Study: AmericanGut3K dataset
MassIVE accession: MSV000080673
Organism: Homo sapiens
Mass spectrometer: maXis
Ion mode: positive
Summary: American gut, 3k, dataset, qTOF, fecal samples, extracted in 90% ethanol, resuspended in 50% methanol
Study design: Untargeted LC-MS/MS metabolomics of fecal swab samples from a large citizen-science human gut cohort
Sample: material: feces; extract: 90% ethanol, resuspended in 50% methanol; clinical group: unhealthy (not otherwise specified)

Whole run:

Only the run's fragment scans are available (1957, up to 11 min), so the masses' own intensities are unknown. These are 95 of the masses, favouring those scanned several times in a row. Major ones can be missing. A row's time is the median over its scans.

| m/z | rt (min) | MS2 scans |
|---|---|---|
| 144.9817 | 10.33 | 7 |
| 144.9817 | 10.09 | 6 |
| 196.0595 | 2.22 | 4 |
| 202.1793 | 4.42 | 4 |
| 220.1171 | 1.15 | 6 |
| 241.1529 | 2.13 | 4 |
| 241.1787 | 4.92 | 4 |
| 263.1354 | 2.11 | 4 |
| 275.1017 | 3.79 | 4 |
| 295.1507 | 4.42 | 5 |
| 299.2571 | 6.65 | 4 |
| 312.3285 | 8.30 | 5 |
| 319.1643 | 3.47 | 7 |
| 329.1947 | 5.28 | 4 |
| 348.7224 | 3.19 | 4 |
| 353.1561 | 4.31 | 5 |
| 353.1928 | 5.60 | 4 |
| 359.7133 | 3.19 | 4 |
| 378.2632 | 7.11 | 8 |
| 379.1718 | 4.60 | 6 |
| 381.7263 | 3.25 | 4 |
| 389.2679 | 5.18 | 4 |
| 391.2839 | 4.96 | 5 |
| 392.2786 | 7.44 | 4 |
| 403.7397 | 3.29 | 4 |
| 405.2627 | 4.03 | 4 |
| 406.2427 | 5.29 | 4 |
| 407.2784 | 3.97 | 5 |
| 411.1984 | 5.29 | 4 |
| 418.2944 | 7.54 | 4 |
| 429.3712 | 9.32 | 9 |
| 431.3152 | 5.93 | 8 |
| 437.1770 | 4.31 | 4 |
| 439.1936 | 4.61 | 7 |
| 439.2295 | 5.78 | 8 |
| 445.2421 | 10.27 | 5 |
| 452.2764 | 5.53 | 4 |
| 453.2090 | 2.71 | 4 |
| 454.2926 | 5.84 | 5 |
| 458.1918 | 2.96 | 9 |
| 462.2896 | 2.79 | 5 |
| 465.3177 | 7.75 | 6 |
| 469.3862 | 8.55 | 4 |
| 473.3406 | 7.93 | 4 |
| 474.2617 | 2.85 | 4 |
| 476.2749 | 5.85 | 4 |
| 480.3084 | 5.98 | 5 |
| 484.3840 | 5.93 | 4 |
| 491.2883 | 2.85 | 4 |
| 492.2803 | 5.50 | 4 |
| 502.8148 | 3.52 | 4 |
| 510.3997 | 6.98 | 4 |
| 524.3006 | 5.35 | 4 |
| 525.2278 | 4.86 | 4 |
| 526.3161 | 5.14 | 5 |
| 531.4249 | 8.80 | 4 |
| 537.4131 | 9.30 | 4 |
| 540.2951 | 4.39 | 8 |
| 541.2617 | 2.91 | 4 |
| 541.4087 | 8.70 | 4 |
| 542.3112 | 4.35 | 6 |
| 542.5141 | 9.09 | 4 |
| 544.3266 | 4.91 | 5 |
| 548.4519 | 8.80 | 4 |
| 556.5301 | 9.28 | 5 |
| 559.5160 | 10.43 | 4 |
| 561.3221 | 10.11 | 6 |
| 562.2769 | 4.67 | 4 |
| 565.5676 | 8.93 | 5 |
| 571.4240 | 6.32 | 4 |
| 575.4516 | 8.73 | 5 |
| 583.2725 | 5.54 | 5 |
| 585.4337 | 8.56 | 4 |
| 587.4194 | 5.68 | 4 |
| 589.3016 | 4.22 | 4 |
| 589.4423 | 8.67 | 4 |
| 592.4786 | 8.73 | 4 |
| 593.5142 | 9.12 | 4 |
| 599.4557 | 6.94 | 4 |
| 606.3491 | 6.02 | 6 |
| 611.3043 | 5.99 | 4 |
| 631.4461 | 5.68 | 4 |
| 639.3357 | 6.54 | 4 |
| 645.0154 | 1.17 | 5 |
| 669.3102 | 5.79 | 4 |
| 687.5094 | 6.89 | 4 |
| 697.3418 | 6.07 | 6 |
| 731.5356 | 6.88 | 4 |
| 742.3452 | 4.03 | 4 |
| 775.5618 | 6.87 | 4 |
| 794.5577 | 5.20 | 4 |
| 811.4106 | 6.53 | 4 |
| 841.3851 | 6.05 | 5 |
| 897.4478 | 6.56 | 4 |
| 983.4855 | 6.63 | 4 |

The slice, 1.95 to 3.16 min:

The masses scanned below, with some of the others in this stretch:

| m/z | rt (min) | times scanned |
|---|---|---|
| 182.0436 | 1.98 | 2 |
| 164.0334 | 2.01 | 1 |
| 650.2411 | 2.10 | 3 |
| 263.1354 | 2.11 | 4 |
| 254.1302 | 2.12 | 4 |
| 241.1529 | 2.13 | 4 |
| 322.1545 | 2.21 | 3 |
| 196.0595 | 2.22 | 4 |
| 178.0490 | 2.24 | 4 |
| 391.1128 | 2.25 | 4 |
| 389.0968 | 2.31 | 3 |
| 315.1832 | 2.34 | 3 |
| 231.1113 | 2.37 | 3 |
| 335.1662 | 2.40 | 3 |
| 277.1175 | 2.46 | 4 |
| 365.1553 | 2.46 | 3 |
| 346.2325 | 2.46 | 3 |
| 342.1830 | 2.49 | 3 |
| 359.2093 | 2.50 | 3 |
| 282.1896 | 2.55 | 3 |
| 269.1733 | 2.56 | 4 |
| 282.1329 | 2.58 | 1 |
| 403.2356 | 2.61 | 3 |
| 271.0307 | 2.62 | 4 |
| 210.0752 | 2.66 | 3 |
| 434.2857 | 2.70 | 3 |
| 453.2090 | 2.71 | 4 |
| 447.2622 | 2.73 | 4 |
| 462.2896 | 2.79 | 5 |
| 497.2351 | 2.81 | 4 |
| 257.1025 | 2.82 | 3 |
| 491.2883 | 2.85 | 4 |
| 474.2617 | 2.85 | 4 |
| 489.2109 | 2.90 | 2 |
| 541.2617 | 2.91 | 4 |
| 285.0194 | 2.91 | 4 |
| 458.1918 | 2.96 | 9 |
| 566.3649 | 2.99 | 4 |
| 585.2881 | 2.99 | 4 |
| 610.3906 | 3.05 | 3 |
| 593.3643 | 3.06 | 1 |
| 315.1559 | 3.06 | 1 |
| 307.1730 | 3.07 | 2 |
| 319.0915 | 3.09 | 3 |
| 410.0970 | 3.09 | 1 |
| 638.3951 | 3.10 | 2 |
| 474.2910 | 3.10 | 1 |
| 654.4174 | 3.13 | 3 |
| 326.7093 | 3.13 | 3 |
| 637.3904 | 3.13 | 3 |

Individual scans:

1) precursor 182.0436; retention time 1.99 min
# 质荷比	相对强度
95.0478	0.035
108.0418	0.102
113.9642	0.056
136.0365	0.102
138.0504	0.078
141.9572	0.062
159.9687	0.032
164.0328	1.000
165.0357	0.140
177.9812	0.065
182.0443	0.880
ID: Likely formula C8H7NO4 ([M+H]+, ion C8H8NO4+). Confidence 0.96.
Annotated peaks:
182.0443: C8H8NO4+ precursor
164.0328: C8H6NO3+ (loss of H2O)

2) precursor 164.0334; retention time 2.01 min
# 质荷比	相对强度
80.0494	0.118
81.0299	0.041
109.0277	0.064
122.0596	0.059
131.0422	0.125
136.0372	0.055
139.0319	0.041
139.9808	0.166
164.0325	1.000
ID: Best ion formula, uncertain: C8H6NO3+.

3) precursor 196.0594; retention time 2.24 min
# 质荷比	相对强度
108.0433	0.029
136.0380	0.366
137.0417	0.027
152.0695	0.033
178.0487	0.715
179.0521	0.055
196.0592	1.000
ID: The ion is C9H10NO4+. Confidence 1.00.
Annotated peaks:
196.0592: C9H10NO4+ precursor
178.0487: C9H8NO3+ (loss of H2O)
152.0695: C8H10NO2+ (loss of CO2)
136.0380: C7H6NO2+ (loss of C2H4O2)

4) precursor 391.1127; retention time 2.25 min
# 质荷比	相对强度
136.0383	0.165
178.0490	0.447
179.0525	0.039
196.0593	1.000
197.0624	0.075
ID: The ion is C18H19N2O8+. Confidence 1.00. Class: Benzene and substituted derivatives.
Annotated peaks:
196.0593: C9H10NO4+
178.0490: C9H8NO3+
136.0383: C7H6NO2+

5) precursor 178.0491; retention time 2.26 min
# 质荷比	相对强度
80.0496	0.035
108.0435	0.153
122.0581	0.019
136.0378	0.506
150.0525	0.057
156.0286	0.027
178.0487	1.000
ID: [M+H-H2O]+ of C9H9NO4: N-Acetyl Mesalazine, CC(=O)Nc1ccc(O)c(C(=O)O)c1. Confidence 0.91. Class: Benzene and substituted derivatives.
Chance of each structure for C9H9NO4 [M+H-H2O]+:
N-Acetyl Mesalazine, CC(=O)Nc1ccc(O)c(C(=O)O)c1: 91%
none of these: 9%
Annotated peaks:
178.0487: C9H8NO3+ precursor
136.0378: C7H6NO2+ (loss of C2H2O)
108.0435: C6H6NO+ (loss of C3H2O2)
80.0496: C5H6N+ (loss of C4H2O3)

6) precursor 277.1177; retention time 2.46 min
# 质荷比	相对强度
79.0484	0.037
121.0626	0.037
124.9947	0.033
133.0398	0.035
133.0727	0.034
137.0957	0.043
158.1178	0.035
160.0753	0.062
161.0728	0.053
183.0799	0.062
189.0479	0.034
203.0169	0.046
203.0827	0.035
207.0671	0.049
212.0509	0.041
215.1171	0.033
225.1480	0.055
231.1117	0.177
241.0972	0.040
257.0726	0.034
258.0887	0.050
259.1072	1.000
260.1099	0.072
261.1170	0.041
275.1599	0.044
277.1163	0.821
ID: Likely formula C14H16N2O4 ([M+H]+, ion C14H17N2O4+). Confidence 0.95.
Annotated peaks:
277.1163: C14H17N2O4+ precursor
259.1072: C14H15N2O3+ (loss of H2O)
231.1117: C13H15N2O2+ (loss of CH2O2)
183.0799: C13H11O+ (loss of CH6N2O3)
160.0753: C10H10NO+
137.0957: C9H13O+

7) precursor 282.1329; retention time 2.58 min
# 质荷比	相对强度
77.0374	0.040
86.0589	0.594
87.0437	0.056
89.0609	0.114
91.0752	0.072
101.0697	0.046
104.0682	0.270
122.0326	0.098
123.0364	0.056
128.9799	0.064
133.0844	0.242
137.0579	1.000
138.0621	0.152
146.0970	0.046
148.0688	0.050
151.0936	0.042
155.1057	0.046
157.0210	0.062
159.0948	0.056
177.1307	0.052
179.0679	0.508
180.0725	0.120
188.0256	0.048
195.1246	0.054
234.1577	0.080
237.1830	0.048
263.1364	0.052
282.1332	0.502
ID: Likely formula C14H19NO5 ([M+H]+, ion C14H20NO5+). Confidence 0.94.
Chance of each structure for C14H19NO5 [M+H]+:
COc1cc(CCC(=O)NCCCC(=O)O)ccc1O: 48%
none of these: 52%
Annotated peaks:
282.1332: C14H20NO5+ precursor
179.0679: C10H11O3+
155.1057: C9H15O2+
137.0579: C8H9O2+
133.0844: C6H13O3+
128.9799: C4HO5+
91.0752: C4H11O2+
87.0437: C4H7O2+
86.0589: C4H8NO+
77.0374: C6H5+

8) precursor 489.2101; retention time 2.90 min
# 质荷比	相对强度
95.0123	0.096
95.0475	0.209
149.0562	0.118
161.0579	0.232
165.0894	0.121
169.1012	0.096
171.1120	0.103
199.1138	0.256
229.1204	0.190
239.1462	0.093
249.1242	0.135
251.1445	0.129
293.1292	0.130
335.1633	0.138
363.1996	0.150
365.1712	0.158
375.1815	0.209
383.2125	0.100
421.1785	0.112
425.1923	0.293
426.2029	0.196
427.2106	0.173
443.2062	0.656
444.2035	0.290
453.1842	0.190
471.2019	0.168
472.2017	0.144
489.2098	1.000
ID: Likely formula C26H32O9 ([M+H]+, ion C26H33O9+). Confidence 0.97.
Chance of each structure:
Limonoate A-ring-lactone, CC1(C)OC2CC(=O)OCC23C1CC(=O)C1(C)C3CCC(C)(C(O)c2ccoc2)C12OC2C(=O)O as [M+H]+: 12%
isolimonoic acid, CC1(C)OCC2(C(O)CC(=O)O)C1CC(=O)C1(C)C2CCC2(C)C(c3ccoc3)OC(=O)C3OC321 as [M+H]+: 6%
CC1(C)OC(=O)CC(O)C2(C)C1CC(=O)C1(C)C2C(O)CC2(C)C(c3ccoc3)OC(=O)C3OC321 as [M+H]+: 6%
limonoic acid, CC1(C)OC(CC(=O)O)C2(CO)C1CC(=O)C1(C)C2CCC(C)(C(O)c2ccoc2)C12OC2C(=O)O as [M+H-H2O]+: 5%
CC1(C)OC(CC(=O)O)C2(CO)C1CC(=O)C1(C)C2CCC2(C)C(c3ccoc3)OC(=O)C3OC321 as [M+H]+: 4%
none of these: 67%
Annotated peaks:
489.2098: C26H33O9+ precursor
471.2019: C26H31O8+ (loss of H2O)
443.2062: C25H31O7+ (loss of CH2O2)
427.2106: C25H31O6+ (loss of CH2O3)
425.1923: C25H29O6+ (loss of CH2O2 + H2O)
365.1712: C23H25O4+
335.1633: C22H23O3+
293.1292: C23H17+
249.1242: C18H17O+
239.1462: C10H23O6+
229.1204: C15H17O2+
169.1012: C13H13+
165.0894: C10H13O2+
161.0579: C10H9O2+
95.0475: C6H7O+
95.0123: C5H3O2+

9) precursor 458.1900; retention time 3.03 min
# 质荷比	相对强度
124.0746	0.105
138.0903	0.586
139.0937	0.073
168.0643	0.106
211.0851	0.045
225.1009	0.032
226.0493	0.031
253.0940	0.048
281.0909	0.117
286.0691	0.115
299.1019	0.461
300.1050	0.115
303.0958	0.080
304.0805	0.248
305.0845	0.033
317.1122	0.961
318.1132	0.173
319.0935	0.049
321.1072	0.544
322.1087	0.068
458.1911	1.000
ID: Best ion formula, uncertain: C23H28N3O7+. Confidence 0.82.
Annotated peaks:
458.1911: C23H28N3O7+ precursor
321.1072: C15H17N2O6+
319.0935: C20H15O4+
317.1122: C16H17N2O5+
304.0805: C15H14NO6+
303.0958: C15H15N2O5+
299.1019: C16H15N2O4+
286.0691: C15H12NO5+
281.0909: C16H13N2O3+
253.0940: C15H13N2O2+
211.0851: C13H11N2O+
168.0643: C8H10NO3+
138.0903: C8H12NO+
124.0746: C7H10NO+

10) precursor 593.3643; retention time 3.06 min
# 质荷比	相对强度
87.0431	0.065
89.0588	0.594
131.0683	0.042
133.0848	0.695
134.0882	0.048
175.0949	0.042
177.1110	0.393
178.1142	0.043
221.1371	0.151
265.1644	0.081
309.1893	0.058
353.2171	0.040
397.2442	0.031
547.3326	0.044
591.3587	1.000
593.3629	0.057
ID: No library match. No confident formula. Fragments with one fitting formula: 89.0588 C4H9O2+, 87.0431 C4H7O2+.

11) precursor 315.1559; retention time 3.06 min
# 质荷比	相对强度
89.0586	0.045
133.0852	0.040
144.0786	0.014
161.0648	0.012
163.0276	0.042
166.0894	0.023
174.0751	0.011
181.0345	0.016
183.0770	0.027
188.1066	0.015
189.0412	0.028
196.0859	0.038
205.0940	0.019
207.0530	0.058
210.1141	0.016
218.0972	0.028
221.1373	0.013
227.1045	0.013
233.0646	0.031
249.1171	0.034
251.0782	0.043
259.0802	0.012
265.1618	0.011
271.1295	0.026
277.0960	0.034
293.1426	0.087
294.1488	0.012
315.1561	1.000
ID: Best ion formula, uncertain: C19H23O4+. This scan alone may not settle the call.

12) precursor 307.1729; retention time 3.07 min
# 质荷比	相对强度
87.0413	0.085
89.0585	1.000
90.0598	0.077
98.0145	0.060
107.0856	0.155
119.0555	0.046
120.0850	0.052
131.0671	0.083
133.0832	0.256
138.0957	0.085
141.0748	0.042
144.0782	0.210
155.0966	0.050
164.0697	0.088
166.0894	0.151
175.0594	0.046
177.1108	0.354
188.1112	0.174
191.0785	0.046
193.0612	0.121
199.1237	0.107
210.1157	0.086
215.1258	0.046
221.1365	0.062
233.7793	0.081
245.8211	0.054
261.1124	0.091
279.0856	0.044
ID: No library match. No confident formula. Fragments with one fitting formula: 107.0856 C8H11+, 89.0585 C4H9O2+.

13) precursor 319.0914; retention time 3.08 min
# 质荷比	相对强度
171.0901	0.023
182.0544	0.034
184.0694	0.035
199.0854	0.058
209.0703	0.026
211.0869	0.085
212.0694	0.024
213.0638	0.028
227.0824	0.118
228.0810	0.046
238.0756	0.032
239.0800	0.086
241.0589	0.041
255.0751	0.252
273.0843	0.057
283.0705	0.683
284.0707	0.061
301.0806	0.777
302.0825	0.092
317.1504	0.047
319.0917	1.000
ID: The ion is C15H15N2O6+. Confidence 1.00.
Annotated peaks:
319.0917: C15H15N2O6+ precursor
301.0806: C15H13N2O5+ (loss of H2O)
283.0705: C15H11N2O4+ (loss of 2 H2O)
273.0843: C14H13N2O4+ (loss of CH2O2)
255.0751: C14H11N2O3+ (loss of CH2O2 + H2O)
241.0589: C13H9N2O3+ (loss of C2H6O3)
239.0800: C14H11N2O2+ (loss of CH4O4)
211.0869: C13H11N2O+
199.0854: C12H11N2O+

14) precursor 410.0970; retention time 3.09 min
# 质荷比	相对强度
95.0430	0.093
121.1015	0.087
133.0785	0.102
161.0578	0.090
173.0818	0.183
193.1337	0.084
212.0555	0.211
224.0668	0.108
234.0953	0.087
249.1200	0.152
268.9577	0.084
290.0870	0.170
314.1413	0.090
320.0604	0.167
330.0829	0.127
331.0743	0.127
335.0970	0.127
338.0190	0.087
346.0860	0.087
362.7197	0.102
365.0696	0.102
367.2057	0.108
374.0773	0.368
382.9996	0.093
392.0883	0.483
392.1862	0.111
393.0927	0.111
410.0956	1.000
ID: The ion is C20H16N3O7+. This scan alone may not settle the call.

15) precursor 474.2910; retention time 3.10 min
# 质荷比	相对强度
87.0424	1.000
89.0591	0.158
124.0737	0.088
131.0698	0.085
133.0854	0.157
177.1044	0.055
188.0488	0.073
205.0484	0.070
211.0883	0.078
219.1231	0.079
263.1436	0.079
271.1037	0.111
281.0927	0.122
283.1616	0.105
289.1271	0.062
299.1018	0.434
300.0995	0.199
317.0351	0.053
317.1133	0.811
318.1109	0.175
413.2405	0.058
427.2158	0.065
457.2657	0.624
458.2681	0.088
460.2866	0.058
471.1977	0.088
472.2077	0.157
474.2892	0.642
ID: Best ion formula, uncertain: C20H44NO11+. This scan alone may not settle the call.

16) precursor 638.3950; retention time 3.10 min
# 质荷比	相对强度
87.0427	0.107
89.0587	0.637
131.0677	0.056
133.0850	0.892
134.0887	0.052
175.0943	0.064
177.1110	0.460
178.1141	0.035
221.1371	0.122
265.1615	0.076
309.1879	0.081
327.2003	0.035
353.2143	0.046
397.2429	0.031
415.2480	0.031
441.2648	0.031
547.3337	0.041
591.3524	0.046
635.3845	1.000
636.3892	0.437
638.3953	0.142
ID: Likely formula C27H56O15 ([M+NH4]+, ion C27H60NO15+). Confidence 0.89. Class: Organooxygen compounds.
Chance of each structure for C27H56O15 [M+NH4]+:
OCCOCCOCCOCCOCCOCCOCCOCCOCCOCCOCCOCCOCCOCO (in silico): 6%
OCCOCCOCCOCCOCCOCCOCCOCCOCCOCCOCCOCCOCC(O)CO (in silico): 5%
none of these: 89%
Annotated peaks:
591.3524: C26H55O14+ (loss of CH5NO)
309.1879: C14H29O7+
265.1615: C12H25O6+
221.1371: C10H21O5+
177.1110: C8H17O4+
175.0943: C8H15O4+
133.0850: C6H13O3+
89.0587: C4H9O2+
87.0427: C4H7O2+

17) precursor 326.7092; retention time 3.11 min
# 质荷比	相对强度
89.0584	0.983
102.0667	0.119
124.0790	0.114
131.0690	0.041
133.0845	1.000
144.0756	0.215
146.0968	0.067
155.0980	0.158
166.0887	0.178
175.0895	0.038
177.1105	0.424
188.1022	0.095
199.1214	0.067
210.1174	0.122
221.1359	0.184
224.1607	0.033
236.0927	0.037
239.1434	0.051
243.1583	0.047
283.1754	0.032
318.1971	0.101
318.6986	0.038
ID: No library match. No confident formula. Fragments with one fitting formula: 89.0584 C4H9O2+.

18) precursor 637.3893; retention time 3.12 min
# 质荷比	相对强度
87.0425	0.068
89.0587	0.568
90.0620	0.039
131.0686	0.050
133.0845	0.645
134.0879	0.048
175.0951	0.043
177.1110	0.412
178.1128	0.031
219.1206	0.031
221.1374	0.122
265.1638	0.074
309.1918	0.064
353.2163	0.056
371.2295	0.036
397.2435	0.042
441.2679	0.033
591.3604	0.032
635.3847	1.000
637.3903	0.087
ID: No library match. No confident formula. Fragments with one fitting formula: 89.0587 C4H9O2+, 87.0425 C4H7O2+.

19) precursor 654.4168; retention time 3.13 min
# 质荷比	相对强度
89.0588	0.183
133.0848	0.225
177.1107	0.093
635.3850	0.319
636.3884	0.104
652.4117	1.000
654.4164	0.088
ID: Tentatively HO-PEG14-OH, OCCOCCOCCOCCOCCOCCOCCOCCOCCOCCOCCOCCOCCOCCO (C28H58O15, [M+NH4]+). The selected precursor is its M+2 isotope peak. Confidence 0.67.

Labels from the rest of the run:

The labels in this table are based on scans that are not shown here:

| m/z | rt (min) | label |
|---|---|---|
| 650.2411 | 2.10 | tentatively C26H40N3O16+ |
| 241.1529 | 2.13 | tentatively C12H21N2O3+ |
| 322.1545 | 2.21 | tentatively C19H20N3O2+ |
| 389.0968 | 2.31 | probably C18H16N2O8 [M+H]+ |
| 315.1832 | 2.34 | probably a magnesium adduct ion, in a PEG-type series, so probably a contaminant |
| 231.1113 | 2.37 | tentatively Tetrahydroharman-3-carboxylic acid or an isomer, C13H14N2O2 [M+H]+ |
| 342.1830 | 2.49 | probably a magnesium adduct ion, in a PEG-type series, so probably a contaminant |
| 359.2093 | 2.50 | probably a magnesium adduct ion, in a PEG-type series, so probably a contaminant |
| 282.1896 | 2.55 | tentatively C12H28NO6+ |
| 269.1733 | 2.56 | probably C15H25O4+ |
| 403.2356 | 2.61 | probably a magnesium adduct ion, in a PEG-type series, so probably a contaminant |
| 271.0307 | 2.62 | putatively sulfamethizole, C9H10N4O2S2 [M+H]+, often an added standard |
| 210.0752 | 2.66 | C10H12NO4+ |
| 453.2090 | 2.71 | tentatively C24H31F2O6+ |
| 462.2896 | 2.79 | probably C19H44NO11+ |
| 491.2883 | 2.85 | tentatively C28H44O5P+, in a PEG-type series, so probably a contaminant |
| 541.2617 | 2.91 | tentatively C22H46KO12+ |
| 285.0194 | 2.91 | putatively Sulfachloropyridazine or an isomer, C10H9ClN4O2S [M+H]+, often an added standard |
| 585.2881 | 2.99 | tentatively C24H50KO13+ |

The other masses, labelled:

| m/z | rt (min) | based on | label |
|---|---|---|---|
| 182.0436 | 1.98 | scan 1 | probably C8H7NO4 [M+H]+ |
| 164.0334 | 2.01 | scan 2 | tentatively C8H6NO3+ |
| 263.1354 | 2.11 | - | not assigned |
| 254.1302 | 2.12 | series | likely a PEG-type polymer or detergent, one of a series with steps of C2H4O |
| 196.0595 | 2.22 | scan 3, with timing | probably [M+H]+ of the molecule that gives 178.0490 (N-Acetyl Mesalazine) |
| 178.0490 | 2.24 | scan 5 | N-Acetyl Mesalazine, C9H9NO4 [M+H-H2O]+ |
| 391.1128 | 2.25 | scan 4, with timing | probably [2M+H]+ of the molecule that gives 178.0490 (N-Acetyl Mesalazine) |
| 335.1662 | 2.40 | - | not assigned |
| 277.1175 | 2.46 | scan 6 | probably C14H16N2O4 [M+H]+ |
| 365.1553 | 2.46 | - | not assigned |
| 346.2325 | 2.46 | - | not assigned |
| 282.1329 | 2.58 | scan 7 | probably C14H19NO5 [M+H]+ |
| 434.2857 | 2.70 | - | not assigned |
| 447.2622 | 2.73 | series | likely a PEG-type polymer or detergent, one of a series with steps of C2H4O |
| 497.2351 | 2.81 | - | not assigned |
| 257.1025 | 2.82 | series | likely a PEG-type polymer or detergent, one of a series with steps of C2H4O |
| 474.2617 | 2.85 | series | likely a PEG-type polymer or detergent, one of a series with steps of C2H4O |
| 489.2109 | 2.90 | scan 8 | probably C26H32O9 [M+H]+ |
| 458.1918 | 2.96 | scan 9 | tentatively C23H28N3O7+ |
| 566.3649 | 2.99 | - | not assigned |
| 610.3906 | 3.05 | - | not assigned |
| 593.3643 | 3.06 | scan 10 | not assigned |
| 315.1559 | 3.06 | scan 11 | tentatively C19H23O4+ |
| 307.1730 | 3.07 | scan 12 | not assigned |
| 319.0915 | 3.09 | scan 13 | C15H15N2O6+ |
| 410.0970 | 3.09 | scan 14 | probably C20H16N3O7+ |
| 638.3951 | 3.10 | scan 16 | probably C27H56O15 [M+NH4]+ |
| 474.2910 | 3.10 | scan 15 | tentatively C20H44NO11+ |
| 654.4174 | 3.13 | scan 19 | perhaps an isotope peak of C28H62NO15+ |
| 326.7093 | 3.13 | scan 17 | not assigned |
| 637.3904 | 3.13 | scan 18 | not assigned |

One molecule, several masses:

- At 2.24 min, 3 masses probably come from one molecule, N-Acetyl Mesalazine (C9H9NO4): 178.0490 [M+H-H2O]+, 196.0595 [M+H]+ and 391.1128 [2M+H]+.